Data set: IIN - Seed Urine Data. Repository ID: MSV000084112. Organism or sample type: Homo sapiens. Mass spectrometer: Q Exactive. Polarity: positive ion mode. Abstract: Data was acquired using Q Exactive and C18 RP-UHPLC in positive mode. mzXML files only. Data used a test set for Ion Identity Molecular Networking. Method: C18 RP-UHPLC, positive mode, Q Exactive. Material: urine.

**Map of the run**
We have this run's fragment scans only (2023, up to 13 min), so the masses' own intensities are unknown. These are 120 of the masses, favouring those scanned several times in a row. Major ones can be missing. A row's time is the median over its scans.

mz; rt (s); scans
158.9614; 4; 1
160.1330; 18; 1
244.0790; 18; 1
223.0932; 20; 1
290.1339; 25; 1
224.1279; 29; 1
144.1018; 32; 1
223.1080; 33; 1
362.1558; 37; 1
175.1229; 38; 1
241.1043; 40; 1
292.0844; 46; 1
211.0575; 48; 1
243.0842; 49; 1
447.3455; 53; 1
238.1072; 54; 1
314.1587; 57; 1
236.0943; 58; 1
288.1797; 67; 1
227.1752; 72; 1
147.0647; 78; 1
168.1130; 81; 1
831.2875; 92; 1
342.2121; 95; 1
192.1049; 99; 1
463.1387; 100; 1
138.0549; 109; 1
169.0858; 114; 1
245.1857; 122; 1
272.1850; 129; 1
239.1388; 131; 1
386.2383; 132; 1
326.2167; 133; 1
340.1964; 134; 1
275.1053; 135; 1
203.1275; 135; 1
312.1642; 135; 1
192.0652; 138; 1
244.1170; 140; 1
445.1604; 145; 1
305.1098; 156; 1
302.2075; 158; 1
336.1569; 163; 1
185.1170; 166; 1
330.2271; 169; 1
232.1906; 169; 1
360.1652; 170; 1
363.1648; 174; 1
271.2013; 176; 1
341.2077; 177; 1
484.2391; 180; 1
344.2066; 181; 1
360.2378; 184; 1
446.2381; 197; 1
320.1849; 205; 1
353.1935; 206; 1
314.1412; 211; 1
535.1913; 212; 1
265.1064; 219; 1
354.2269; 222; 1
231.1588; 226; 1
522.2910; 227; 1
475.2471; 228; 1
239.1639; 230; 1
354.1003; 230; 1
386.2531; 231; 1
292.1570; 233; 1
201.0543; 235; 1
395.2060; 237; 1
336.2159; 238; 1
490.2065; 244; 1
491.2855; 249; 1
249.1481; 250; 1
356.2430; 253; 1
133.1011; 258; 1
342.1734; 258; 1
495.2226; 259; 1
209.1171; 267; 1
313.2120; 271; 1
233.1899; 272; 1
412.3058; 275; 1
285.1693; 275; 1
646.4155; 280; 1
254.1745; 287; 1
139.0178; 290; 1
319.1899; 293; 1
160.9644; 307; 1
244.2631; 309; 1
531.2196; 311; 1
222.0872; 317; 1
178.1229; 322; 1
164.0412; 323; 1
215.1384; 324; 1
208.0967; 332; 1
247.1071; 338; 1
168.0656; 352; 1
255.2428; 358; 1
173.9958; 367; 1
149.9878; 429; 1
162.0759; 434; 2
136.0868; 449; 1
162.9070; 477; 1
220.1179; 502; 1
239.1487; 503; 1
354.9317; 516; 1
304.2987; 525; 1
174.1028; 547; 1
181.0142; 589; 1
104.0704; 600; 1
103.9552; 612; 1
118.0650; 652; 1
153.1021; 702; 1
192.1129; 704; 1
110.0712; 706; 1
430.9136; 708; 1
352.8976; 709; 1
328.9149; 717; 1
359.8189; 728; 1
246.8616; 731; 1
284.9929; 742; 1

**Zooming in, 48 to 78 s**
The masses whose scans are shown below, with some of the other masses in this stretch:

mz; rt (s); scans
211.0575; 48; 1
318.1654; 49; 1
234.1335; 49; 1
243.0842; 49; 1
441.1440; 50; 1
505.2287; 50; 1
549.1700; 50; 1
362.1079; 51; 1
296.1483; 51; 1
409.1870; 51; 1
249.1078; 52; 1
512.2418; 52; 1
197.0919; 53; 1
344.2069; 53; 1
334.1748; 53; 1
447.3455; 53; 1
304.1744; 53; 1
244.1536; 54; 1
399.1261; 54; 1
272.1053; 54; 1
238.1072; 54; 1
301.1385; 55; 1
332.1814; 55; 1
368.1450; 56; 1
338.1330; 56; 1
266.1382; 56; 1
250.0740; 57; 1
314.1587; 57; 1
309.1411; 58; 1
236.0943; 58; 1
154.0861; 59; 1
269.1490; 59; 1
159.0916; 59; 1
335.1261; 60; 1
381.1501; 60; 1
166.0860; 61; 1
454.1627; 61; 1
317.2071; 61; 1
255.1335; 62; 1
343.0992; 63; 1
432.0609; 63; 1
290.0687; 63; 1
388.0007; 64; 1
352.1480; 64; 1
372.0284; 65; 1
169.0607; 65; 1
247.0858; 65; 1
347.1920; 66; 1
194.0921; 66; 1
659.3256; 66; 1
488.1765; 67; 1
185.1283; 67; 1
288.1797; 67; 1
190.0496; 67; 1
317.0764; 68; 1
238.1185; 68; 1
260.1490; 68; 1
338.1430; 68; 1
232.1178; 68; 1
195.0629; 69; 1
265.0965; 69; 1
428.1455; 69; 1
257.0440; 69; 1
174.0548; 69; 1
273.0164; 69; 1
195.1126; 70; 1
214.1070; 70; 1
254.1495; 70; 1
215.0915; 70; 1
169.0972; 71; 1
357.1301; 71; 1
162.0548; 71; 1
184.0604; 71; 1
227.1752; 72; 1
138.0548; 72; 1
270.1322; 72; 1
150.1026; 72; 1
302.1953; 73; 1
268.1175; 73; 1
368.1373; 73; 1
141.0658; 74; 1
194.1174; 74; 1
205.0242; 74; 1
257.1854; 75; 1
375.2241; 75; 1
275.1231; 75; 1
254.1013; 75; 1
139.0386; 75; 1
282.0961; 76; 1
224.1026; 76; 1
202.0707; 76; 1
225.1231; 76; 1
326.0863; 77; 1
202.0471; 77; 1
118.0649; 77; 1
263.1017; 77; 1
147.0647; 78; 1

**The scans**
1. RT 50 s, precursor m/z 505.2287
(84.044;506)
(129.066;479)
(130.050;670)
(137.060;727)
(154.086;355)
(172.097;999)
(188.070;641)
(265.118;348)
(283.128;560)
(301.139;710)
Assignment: Ion C24H33N4O8+, likely [M+H]+ of C24H32N4O8; structure open.

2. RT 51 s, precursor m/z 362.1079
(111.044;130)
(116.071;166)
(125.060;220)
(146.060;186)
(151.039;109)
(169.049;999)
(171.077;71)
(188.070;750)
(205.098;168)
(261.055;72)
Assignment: Composition C14H20NO10+; not identified further.

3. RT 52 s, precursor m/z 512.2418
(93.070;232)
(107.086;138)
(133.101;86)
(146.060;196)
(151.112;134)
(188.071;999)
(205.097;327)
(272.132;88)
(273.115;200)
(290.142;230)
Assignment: Fragments with one fitting formula: 151.112 C10H15O+, 133.101 C10H13+, 107.086 C8H11+, 93.070 C7H9+. Formula candidates: C24H38N3O7S+ 0.35.

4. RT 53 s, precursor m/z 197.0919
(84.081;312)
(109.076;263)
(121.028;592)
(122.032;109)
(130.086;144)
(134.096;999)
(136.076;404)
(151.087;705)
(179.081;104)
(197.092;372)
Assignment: Neutral losses: H2O to 179.081, CH2O2 to 151.087. Peaks explained: 151.087 C8H11N2O+, 136.076 C8H10NO+, 121.028 C7H5O2+. Composition C9H13N2O3+; not identified further.

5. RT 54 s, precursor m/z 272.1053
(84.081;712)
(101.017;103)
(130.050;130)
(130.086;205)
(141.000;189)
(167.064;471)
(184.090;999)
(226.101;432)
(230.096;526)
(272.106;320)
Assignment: Neutral losses: C2H2O to 230.096, CH2O2 to 226.101. Ion C11H18N3O3S+, likely [M+H]+ of C11H17N3O3S; structure open.

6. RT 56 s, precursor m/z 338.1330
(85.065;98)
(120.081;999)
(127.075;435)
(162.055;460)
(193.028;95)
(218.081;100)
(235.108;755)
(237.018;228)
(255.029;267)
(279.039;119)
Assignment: Fragment formulas: 235.108 C12H15N2O3+, 120.081 C8H10N+. Ion C15H20N3O6+, likely [M+H]+ of C15H19N3O6; structure open.
Possible structures for C15H19N3O6 [M+H]+ (probability):
- Asp-Phe-Gly, NC(CC(=O)O)C(=O)NC(Cc1ccccc1)C(=O)NCC(=O)O (0.09)
- NC(CC(=O)NC(Cc1ccccc1)C(=O)NCC(=O)O)C(=O)O (in silico) (0.04)
- something else (0.87)

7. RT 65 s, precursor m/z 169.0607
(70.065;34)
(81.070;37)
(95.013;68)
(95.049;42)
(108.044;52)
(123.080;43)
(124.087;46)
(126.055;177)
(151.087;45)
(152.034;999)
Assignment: Ion C7H9N2O3+, likely [M+H]+ of C7H8N2O3; structure open.

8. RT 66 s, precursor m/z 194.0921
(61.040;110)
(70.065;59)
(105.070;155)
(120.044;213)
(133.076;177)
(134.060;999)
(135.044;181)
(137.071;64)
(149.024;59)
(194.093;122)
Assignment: Assigned product ions: 134.060 C8H8NO+, 120.044 C7H6NO+. Composition C9H12N3O2+; not identified further.

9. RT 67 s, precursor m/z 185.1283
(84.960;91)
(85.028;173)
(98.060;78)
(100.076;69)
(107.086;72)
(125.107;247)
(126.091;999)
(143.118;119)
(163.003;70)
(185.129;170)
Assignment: Neutral losses: C2H2O to 143.118, C2H4O2 to 125.107. [M+H]+ of C9H16N2O2; a weak lead is N-[3-(2-oxopyrrolidin-1-yl)propyl]acetamide, CC(=O)NCCCN1CCCC1=O or something close to it.
Possible structures for C9H16N2O2 [M+H]+ (probability):
- N-[3-(2-oxopyrrolidin-1-yl)propyl]acetamide, CC(=O)NCCCN1CCCC1=O (0.48)
- something else (0.52)

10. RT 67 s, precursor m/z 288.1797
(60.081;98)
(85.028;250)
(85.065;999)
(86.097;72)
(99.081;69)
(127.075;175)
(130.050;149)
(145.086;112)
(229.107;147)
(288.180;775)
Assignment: Neutral losses: C3H9N to 229.107. Peaks explained: 127.075 C7H11O2+, 85.065 C5H9O+, 85.028 C4H5O2+. Ion C14H26NO5+, likely [M+H]+ of C14H25NO5; structure open.
Possible structures for C14H25NO5 [M+H]+ (probability):
- C[N+](C)(C)CC(CC(=O)[O-])OC(=O)CC1CCCCO1 (in silico) (0.09)
- something else (0.91)

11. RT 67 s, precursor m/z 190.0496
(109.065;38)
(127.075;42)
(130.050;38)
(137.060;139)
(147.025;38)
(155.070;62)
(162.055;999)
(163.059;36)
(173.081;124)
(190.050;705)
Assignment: Neutral losses: CO to 162.055. [M+H]+ of C10H7NO3; best candidate, uncertain: Kynurenic acid, O=C(O)c1cc(=O)c2ccccc2[nH]1.
Possible structures for C10H7NO3 [M+H]+ (probability):
- Kynurenic acid, O=C(O)c1cc(=O)c2ccccc2[nH]1 (0.62)
- 8-hydroxy-2-quinolinecarboxylic acid, O=C(O)c1ccc2cccc(O)c2n1 (0.06)
- something else (0.32)

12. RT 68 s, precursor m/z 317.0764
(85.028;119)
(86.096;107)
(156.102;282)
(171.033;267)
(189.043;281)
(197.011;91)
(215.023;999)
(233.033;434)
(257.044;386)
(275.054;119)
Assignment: Fragments with one fitting formula: 86.096 C5H12N+, 85.028 C4H5O2+.

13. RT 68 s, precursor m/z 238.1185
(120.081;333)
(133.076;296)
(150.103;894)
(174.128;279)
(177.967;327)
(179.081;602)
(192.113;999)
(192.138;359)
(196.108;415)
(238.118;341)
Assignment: Neutral losses: C2H2O to 196.108, CH2O2 to 192.113. Ion C11H16N3O3+, likely [M+H]+ of C11H15N3O3; structure open.

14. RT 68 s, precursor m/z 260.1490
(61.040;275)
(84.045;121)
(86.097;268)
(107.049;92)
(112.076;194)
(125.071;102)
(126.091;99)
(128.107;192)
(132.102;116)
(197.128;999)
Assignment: Neutral losses: C5H8O4 to 128.107. Ion formula probably C12H22NO5+. A better scan would help confirm this. Some main peaks are unassigned, so the spectrum may be mixed.

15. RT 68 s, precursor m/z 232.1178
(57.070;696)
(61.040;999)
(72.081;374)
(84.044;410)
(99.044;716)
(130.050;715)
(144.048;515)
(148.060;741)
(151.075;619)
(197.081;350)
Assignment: Neutral losses: H2O + NH3 to 197.081. Ion C10H18NO5+, likely [M+H]+ of C10H17NO5; structure open. Likely class: Carboxylic acids and derivatives.
Possible structures for C10H17NO5 [M+H]+ (probability):
- CC(C)CC(=O)NC(CCC(=O)O)C(=O)O (0.18)
- 2-(2-methylbutanoylamino)pentanedioic acid, CCC(C)C(=O)NC(CCC(=O)O)C(=O)O (0.10)
- something else (0.72)

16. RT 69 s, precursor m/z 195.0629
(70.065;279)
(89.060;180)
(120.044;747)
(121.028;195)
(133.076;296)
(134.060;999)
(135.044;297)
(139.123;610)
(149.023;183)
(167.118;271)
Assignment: Fragments with one fitting formula: 89.060 C4H9O2+.

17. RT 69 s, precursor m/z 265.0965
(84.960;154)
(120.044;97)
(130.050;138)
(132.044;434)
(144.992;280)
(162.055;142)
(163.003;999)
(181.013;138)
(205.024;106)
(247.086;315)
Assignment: Neutral losses: H2O to 247.086. Composition C16H13N2O2+; not identified further. A better scan would help confirm this. Some main peaks are unassigned, so the spectrum may be mixed.

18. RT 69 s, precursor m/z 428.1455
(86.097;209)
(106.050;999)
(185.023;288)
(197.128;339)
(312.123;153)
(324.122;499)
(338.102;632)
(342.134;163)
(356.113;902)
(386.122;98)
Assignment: Fragments with one fitting formula: 106.050 C3H8NO3+, 86.097 C5H12N+. Formula candidates: C21H22N3O7+ 0.37.

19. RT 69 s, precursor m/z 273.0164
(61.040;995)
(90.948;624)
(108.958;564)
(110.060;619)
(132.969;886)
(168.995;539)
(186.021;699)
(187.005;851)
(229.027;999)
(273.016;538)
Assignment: Likely iron adduct ion: FeC8H13N2O5+.

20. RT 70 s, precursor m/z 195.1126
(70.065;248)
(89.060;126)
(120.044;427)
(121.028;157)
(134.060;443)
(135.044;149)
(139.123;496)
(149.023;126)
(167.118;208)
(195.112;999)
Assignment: Neutral losses: CO to 167.118. Ion C10H15N2O2+, likely [M+H]+ of C10H14N2O2; structure open.
Possible structures for C10H14N2O2 [M+H]+ (probability):
- O=C1C2CCCN2C(=O)C2CCCN12 (0.11)
- something else (0.89)

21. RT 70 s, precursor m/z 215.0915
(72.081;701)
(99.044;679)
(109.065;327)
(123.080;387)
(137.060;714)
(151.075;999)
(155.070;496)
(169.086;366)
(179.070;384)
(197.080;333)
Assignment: Comes out with scan 15, and the two masses fit one molecule, C10H17NO5, as [M+H]+ there and [M+H-NH3]+ here. So this ion is probably C10H15O5+.

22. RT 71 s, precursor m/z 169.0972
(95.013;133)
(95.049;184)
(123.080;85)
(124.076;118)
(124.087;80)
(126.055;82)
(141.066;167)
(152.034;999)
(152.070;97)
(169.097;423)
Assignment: Neutral losses: C2H4 to 141.066, CH3NO to 124.076. Fragments: 141.066 C6H9N2O2+, 124.076 C7H10NO+, 95.049 C6H7O+, 95.013 C5H3O2+. Ion C8H13N2O2+, likely [M+H]+ of C8H12N2O2; structure open.

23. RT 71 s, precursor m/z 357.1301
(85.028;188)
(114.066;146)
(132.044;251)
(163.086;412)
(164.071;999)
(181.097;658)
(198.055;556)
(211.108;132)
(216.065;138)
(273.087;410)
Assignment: Neutral losses: C6H8O6 to 181.097. Ion C15H21N2O8+, likely [M+NH4]+ of C15H17NO8; structure open. A better scan would help confirm this.
Possible structures for C15H17NO8 [M+NH4]+ (probability):
- 6-Hydroxy-5-methoxyindole glucuronide, COc1cc2cc[nH]c2cc1OC1OC(C(=O)O)C(O)C(O)C1O (0.09)
- 5-Hydroxy-6-methoxyindole glucuronide, COc1cc2[nH]ccc2cc1OC1OC(C(=O)O)C(O)C(O)C1O (0.03)
- something else (0.88)

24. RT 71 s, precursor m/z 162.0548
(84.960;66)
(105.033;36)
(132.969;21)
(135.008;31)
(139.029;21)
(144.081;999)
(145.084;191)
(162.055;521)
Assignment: Composition C9H8NO2+; not identified further. A better scan would help confirm this. Some main peaks are unassigned, so the spectrum may be mixed.

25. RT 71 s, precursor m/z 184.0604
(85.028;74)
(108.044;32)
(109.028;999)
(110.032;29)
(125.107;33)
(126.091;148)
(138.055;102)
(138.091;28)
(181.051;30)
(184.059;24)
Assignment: Ion C8H10NO4+, likely [M+H]+ of C8H9NO4; structure open. Likely class: Carboxylic acids and derivatives.

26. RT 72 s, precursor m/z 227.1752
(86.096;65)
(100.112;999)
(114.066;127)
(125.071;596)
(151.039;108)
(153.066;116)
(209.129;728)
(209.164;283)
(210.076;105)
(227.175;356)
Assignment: Neutral losses: H2O to 209.164. Ion C12H23N2O2+, likely [M+H]+ of C12H22N2O2; structure open.
Possible structures for C12H22N2O2 [M+H]+ (probability):
- 1,8-diazacyclotetradecane-2,7-dione, O=C1CCCCC(=O)NCCCCCCN1 (0.24)
- something else (0.76)

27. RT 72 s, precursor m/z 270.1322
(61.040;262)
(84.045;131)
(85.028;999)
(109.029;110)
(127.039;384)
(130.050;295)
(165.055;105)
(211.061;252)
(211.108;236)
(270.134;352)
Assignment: Fragment formulas: 130.050 C5H8NO3+, 127.039 C6H7O3+, 85.028 C4H5O2+. Ion C13H20NO5+, likely [M+H]+ of C13H19NO5; structure open.

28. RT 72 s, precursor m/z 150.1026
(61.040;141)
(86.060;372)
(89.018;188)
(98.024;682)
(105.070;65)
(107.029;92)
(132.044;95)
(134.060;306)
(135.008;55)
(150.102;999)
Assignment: Ion formula probably C8H12N3+. This ion alone may not settle the call. Some main peaks are unassigned, so the spectrum may be mixed.

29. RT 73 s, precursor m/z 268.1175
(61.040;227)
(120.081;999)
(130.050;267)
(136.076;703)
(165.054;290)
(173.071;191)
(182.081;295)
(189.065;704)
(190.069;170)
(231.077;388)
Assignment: Ion C13H18NO5+, likely [M+H]+ of C13H17NO5; structure open. Likely class: Carboxylic acids and derivatives.

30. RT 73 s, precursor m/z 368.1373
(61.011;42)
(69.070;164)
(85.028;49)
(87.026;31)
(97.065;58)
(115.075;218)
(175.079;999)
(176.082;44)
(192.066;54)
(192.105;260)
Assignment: Neutral losses: C6H8O6 to 192.105. Fragments with one fitting formula: 115.075 C6H11O2+, 97.065 C6H9O+, 69.070 C5H9+. Formula candidates: C14H26NO8S+ 0.42.

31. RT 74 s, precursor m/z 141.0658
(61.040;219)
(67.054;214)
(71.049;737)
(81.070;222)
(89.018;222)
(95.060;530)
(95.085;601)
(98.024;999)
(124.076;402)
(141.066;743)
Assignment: Neutral losses: CH2O2 to 95.060. Assigned ions: 98.024 C4H4NO2+, 71.049 C4H7O+. Ion C6H9N2O2+, likely [M+H]+ of C6H8N2O2; structure open.

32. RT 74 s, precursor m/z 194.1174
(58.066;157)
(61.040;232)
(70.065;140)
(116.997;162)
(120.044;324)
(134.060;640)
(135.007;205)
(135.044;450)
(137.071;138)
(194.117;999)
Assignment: Neutral losses: C3H9N to 135.044. Ion C11H16NO2+, likely [M+H]+ of C11H15NO2; structure open.

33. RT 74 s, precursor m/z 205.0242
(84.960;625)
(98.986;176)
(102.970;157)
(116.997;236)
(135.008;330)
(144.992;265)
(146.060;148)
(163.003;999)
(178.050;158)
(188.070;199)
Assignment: Likely calcium adduct ion: CaC3H9N4O4+.

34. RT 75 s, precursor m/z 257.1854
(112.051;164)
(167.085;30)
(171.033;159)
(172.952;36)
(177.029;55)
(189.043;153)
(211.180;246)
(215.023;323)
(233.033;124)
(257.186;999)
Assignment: Neutral losses: CH2O2 to 211.180. Composition C13H25N2O3+; not identified further. A better scan would help confirm this.

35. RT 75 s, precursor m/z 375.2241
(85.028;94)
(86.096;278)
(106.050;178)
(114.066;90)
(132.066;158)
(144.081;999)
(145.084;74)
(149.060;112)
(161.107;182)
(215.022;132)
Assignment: Fragments with one fitting formula: 161.107 C10H13N2+, 144.081 C10H10N+, 132.066 C5H10NO3+, 106.050 C3H8NO3+, 86.096 C5H12N+. Formula candidates: C16H31N4O6+ 0.15.

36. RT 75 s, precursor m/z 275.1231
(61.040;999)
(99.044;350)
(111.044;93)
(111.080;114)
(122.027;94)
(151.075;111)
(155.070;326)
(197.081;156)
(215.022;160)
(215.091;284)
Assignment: Fragment formulas: 215.091 C10H15O5+, 155.070 C8H11O3+, 99.044 C5H7O2+. Ion C11H19N2O6+, likely [M+H]+ of C11H18N2O6; structure open.

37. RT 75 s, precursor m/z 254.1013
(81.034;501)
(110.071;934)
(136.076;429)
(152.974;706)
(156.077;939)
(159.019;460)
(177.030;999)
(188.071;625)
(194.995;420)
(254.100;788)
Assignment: Fragments with one fitting formula: 136.076 C8H10NO+, 110.071 C5H8N3+, 81.034 C5H5O+.

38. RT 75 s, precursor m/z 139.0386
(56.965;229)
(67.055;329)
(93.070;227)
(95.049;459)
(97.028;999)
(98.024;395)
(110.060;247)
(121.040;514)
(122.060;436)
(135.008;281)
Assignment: Neutral losses: C2H2O to 97.028, CO2 to 95.049. Fragment formulas: 97.028 C5H5O2+, 95.049 C6H7O+, 67.055 C5H7+. Ion C7H7O3+, likely [M+H]+ of C7H6O3; structure open.

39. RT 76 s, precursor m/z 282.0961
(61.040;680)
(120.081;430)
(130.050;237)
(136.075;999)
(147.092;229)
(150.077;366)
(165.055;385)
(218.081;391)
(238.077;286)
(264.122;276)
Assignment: Neutral losses: CH2O2 + H2O to 218.081. Fragment formulas: 218.081 C12H12NO3+, 165.055 C9H9O3+, 136.075 C8H10NO+, 120.081 C8H10N+. [M+H]+ of C13H15NO6, probably O=C(O)CCC(=O)NC(Cc1ccc(O)cc1)C(=O)O. Likely class: Carboxylic acids and derivatives.
Possible structures for C13H15NO6 [M+H]+ (probability):
- O=C(O)CCC(=O)NC(Cc1ccc(O)cc1)C(=O)O (0.71)
- something else (0.29)

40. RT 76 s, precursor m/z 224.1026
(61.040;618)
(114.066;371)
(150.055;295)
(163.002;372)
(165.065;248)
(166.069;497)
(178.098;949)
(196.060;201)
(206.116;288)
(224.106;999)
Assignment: Neutral losses: CH2O2 to 178.098. Fragments with one fitting formula: 114.066 C4H8N3O+.

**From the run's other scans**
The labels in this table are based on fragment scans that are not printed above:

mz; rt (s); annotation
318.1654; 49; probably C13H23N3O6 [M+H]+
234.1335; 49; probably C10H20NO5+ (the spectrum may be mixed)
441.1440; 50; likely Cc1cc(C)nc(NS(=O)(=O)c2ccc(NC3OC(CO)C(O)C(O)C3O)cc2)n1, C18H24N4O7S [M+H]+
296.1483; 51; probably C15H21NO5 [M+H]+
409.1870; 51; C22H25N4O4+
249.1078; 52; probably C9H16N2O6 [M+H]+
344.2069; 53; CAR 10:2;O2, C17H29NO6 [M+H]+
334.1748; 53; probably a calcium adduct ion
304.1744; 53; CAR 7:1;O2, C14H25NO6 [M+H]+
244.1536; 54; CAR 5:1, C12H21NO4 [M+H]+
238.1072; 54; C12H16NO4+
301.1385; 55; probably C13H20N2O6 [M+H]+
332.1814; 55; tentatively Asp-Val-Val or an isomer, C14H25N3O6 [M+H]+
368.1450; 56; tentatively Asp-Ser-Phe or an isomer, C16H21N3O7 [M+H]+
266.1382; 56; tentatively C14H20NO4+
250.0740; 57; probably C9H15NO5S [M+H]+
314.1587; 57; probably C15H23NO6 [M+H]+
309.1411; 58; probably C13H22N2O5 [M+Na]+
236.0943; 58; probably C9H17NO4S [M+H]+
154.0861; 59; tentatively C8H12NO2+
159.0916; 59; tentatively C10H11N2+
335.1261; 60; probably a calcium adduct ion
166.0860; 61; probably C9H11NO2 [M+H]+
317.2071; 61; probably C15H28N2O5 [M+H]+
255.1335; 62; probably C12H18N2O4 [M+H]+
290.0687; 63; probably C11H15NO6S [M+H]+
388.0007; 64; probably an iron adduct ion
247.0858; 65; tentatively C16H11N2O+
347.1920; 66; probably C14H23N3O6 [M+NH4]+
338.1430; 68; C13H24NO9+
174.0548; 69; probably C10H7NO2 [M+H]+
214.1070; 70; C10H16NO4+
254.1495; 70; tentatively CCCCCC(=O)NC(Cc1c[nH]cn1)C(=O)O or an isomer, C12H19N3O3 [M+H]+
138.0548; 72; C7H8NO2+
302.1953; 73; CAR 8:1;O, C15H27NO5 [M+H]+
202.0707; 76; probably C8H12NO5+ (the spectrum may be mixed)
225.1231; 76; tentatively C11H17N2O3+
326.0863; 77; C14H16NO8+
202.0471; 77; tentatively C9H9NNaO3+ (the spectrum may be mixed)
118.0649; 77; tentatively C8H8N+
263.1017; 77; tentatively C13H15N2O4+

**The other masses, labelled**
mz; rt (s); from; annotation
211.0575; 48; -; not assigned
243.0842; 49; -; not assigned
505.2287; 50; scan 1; probably C24H32N4O8 [M+H]+
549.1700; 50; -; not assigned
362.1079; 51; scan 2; C14H20NO10+
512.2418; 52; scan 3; not assigned
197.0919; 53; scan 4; C9H13N2O3+
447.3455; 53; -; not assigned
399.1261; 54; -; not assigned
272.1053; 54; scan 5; probably C11H17N3O3S [M+H]+
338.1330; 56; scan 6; probably C15H19N3O6 [M+H]+
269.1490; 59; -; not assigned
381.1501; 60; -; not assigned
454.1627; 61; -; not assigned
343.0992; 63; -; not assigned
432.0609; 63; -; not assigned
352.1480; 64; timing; probably [M+Na]+ of the molecule that gives 347.1920 (C14H23N3O6)
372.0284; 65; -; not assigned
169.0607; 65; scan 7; probably C7H8N2O3 [M+H]+
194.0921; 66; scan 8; C9H12N3O2+
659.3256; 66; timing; probably [2M+H]+ of the molecule that gives 347.1920 (C14H23N3O6)
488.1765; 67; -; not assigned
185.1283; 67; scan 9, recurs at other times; tentatively N-[3-(2-oxopyrrolidin-1-yl)propyl]acetamide or an isomer, C9H16N2O2 [M+H]+ (perhaps background, or a peak's tail)
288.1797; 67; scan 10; probably C14H25NO5 [M+H]+
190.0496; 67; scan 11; tentatively Kynurenic acid, C10H7NO3 [M+H]+
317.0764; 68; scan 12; not assigned
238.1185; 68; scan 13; probably C11H15N3O3 [M+H]+
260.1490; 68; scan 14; tentatively C12H22NO5+ (the spectrum may be mixed)
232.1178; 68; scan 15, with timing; probably [M+NH4]+ of the molecule that gives 215.0915 (C10H14O5)
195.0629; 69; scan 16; not assigned
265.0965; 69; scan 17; probably C16H13N2O2+ (the spectrum may be mixed)
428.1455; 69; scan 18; not assigned
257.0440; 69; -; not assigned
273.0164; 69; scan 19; probably an iron adduct ion
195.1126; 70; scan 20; probably C10H14N2O2 [M+H]+
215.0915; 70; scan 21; probably C10H14O5 [M+H]+
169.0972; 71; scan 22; probably C8H12N2O2 [M+H]+
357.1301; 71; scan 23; probably C15H17NO8 [M+NH4]+
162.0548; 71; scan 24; probably C9H8NO2+ (the spectrum may be mixed)
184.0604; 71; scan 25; probably C8H9NO4 [M+H]+
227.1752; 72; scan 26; probably C12H22N2O2 [M+H]+
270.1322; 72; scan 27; probably C13H19NO5 [M+H]+
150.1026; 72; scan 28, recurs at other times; tentatively C8H12N3+ (the spectrum may be mixed) (perhaps background, or a peak's tail)
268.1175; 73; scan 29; probably C13H17NO5 [M+H]+
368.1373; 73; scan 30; not assigned
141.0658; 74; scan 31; probably C6H8N2O2 [M+H]+
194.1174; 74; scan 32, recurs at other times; probably C11H15NO2 [M+H]+ (perhaps background, or a peak's tail)
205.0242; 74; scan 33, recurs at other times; probably a calcium adduct ion (perhaps background, or a peak's tail)
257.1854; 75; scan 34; probably C13H25N2O3+
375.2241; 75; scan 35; not assigned
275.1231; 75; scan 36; probably C11H18N2O6 [M+H]+
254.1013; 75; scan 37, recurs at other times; not assigned (perhaps background, or a peak's tail)
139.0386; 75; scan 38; probably C7H6O3 [M+H]+
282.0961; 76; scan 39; likely O=C(O)CCC(=O)NC(Cc1ccc(O)cc1)C(=O)O, C13H15NO6 [M+H]+
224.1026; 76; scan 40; not assigned
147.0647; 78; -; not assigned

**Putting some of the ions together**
- At 66 s, 3 masses probably come from one molecule, C14H23N3O6: 347.1920 [M+NH4]+, 352.1480 [M+Na]+ and 659.3256 [2M+H]+.
- At 70 s, 2 masses probably come from one molecule, C10H14O5: 215.0915 [M+H]+ and 232.1178 [M+NH4]+.